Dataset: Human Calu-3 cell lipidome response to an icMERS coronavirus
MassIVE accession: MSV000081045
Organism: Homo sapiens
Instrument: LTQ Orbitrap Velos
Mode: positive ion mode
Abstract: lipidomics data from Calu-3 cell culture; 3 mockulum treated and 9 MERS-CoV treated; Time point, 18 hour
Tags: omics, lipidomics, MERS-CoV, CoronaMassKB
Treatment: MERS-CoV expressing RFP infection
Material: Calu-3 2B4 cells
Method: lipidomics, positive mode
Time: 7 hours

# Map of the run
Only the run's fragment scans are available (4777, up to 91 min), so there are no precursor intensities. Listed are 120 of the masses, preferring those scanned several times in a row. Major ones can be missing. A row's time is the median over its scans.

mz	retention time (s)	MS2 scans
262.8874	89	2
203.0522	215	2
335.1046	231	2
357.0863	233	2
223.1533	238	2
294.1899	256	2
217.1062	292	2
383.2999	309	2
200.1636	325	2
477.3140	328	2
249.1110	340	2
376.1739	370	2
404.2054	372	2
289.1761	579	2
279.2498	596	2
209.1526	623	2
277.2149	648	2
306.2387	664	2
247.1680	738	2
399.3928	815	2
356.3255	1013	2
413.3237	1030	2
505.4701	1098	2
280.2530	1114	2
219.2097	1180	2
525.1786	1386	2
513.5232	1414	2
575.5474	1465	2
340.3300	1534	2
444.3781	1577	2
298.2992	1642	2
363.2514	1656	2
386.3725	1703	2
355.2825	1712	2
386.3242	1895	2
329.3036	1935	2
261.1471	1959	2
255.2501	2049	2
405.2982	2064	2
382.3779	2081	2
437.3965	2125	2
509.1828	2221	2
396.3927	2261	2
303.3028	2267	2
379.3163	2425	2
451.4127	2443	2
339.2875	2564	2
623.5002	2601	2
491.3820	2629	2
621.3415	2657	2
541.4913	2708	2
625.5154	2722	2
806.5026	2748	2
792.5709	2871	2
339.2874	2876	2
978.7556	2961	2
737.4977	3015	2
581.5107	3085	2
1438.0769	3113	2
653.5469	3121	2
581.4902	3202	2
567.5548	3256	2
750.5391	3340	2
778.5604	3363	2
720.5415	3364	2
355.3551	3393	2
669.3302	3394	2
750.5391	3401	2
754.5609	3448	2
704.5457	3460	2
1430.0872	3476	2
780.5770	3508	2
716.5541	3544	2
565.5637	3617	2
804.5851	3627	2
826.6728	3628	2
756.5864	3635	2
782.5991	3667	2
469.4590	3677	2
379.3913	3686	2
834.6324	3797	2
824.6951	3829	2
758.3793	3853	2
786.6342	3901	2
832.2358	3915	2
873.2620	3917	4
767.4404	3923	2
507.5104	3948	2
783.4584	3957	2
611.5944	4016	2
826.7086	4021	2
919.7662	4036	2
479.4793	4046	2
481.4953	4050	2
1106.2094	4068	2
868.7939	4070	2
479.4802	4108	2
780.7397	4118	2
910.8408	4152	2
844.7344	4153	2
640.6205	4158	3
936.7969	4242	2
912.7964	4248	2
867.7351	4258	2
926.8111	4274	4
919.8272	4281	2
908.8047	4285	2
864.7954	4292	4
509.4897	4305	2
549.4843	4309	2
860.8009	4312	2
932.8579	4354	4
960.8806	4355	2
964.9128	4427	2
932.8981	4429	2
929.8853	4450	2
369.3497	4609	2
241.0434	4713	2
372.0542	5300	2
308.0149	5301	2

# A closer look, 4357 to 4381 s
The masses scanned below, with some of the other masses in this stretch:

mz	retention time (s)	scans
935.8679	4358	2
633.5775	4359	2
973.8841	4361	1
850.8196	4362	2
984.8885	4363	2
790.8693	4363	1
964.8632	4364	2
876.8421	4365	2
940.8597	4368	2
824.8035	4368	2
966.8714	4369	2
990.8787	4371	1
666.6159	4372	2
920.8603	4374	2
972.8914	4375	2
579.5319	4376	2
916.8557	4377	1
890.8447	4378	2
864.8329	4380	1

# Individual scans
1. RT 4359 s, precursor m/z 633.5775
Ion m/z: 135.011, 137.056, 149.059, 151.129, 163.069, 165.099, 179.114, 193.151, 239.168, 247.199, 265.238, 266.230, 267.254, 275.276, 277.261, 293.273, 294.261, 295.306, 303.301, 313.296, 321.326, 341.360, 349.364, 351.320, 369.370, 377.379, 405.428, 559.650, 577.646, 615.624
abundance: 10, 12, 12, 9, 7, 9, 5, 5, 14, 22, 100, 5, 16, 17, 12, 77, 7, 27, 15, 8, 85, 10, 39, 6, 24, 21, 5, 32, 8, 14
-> Tentative composition C41H77O4+. This scan alone may not settle the call.

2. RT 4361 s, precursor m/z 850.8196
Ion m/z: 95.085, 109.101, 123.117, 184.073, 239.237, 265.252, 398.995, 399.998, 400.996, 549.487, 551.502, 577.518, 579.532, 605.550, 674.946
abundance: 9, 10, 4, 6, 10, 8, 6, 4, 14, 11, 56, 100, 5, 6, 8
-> Tentative composition C54H108NO5+. This scan alone may not settle the call. Some main peaks are unassigned, so the spectrum may be mixed.

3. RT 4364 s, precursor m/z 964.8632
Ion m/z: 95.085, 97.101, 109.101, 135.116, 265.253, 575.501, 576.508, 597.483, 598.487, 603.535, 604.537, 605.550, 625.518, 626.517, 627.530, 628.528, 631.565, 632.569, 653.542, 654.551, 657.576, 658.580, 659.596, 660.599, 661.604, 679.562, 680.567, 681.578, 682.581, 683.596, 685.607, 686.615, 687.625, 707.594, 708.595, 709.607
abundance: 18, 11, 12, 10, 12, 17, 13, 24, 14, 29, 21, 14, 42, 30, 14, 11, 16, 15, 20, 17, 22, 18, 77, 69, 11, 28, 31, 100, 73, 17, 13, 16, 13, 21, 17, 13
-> Tentative composition C63H114NO5+. This scan alone may not settle the call. (p = 0.73).
Peak formulas, by exact mass:
  95.085 C7H11+
  97.101 C7H13+
  109.101 C8H13+
  135.116 C10H15+
  265.253 C18H33O+
  575.501 C37H67O4+
  576.508 C37H68O4+•
  603.535 C39H71O4+
  605.550 C39H73O4+
  625.518 C41H69O4+
  628.528 C40H70NO4+
  631.565 C41H75O4+
  659.596 C43H79O4+
  679.562 C45H75O4+
  681.578 C45H77O4+
  683.596 C45H79O4+
  687.625 C45H83O4+
  707.594 C47H79O4+

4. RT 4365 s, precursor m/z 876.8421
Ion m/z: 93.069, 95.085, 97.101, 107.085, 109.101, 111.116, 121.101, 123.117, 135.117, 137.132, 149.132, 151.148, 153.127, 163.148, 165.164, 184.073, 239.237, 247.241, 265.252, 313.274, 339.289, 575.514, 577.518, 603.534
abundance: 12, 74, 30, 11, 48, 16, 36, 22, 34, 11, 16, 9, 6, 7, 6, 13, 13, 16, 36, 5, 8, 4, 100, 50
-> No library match. No formula scored well. Fragments with one fitting formula: 165.164 C12H21+, 163.148 C12H19+, 153.127 C10H17O+, 151.148 C11H19+, 149.132 C11H17+, 137.132 C10H17+, 135.117 C10H15+, 123.117 C9H15+, 121.101 C9H13+, 111.116 C8H15+, 109.101 C8H13+, 107.085 C8H11+, 97.101 C7H13+, 95.085 C7H11+, 93.069 C7H9+.

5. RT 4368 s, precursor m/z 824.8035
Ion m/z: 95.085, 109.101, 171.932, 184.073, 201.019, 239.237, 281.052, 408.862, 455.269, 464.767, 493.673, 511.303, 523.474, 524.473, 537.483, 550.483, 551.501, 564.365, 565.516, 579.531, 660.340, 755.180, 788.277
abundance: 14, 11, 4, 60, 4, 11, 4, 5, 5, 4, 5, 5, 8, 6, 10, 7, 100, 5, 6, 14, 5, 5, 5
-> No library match. No formula scored well. Fragments with one fitting formula: 109.101 C8H13+, 95.085 C7H11+.

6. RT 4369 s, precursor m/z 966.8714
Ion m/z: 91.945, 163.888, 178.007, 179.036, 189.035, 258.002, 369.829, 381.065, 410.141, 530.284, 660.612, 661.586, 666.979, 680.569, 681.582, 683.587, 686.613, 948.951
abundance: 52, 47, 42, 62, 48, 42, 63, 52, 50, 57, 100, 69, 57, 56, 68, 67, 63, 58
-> Tentative composition C63H114NO5+. The selected precursor is its M+2 isotope peak.

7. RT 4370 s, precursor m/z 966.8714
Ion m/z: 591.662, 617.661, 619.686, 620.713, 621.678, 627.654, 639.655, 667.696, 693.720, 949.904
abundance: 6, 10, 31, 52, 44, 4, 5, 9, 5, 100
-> Tentative composition C63H114NO5+. The selected precursor is its M+2 isotope peak.

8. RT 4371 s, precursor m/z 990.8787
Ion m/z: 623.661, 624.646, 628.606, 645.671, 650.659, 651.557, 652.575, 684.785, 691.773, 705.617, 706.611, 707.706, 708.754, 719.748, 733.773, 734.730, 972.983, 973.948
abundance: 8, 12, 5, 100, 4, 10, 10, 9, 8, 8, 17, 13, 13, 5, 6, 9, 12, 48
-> Tentative composition C65H116NO5+. This scan alone may not settle the call.

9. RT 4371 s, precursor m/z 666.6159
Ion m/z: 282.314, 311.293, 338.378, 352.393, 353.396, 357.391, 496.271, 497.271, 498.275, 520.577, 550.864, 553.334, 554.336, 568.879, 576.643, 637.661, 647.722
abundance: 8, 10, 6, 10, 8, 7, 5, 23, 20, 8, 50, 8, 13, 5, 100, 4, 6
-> Tentative composition C45H80NO2+. This scan alone may not settle the call. Some main peaks are unassigned, so the spectrum may be mixed.

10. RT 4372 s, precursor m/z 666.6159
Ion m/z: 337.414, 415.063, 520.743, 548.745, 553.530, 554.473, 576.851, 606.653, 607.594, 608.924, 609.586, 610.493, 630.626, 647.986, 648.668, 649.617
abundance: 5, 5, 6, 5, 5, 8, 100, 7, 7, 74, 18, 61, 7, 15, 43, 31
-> Reads as inorganic or metal-containing ion. (p = 0.65)

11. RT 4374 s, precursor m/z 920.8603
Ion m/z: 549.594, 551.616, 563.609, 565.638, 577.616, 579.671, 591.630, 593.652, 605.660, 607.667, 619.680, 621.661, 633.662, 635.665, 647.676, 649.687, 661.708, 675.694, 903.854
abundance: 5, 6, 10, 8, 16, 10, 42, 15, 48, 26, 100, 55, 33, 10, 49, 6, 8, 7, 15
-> Tentative composition C58H114NO6+.

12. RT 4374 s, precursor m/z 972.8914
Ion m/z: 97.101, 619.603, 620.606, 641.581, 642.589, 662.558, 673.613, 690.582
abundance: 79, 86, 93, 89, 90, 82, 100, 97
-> Tentative composition C62H118NO6+.

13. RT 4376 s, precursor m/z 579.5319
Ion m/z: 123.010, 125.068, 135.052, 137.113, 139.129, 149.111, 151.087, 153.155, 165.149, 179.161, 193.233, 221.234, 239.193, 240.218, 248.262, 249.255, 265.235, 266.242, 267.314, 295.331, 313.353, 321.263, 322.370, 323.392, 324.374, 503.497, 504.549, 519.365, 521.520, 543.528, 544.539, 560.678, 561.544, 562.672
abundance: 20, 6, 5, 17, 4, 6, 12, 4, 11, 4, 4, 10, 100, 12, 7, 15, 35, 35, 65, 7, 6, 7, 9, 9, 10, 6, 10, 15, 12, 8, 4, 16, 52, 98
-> The ion is C37H71O4+. This scan alone may not settle the call.

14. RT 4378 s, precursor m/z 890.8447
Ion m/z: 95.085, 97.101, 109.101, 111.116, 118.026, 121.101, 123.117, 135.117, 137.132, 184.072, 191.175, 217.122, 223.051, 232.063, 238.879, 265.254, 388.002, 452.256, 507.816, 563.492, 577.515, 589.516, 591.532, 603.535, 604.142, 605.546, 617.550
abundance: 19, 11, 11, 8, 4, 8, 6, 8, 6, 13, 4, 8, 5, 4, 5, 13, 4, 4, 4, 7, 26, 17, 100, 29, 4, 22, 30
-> Tentative composition C57H112NO5+.
Peak formulas, by exact mass:
  95.085 C7H11+
  97.101 C7H13+
  109.101 C8H13+
  111.116 C8H15+
  121.101 C9H13+
  123.117 C9H15+
  135.117 C10H15+
  137.132 C10H17+
  217.122 C14H17O2+
  591.532 C38H71O4+

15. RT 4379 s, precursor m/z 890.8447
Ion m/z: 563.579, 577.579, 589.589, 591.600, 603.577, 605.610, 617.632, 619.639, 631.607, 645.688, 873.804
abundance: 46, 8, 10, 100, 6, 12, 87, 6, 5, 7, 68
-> Tentative composition C57H112NO5+. This scan alone may not settle the call.

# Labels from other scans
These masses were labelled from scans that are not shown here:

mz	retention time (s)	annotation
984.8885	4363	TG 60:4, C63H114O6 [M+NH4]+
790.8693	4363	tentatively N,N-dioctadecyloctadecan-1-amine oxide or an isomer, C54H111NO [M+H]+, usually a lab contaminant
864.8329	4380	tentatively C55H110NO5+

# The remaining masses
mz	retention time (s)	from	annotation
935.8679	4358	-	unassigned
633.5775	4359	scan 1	tentatively C41H77O4+
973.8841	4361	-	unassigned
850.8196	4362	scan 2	tentatively C54H108NO5+ (the spectrum may be mixed)
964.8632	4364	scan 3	tentatively C63H114NO5+
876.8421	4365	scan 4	unassigned
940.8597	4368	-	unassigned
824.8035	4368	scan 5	unassigned
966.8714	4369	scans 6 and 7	perhaps an isotope peak of C63H114NO5+
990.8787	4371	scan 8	tentatively C65H116NO5+
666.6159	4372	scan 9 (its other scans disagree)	tentatively C45H80NO2+ (the spectrum may be mixed)
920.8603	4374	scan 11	tentatively C58H114NO6+
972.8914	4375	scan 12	tentatively C62H118NO6+
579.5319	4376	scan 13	probably C37H71O4+
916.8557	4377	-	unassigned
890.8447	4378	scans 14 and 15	tentatively C57H112NO5+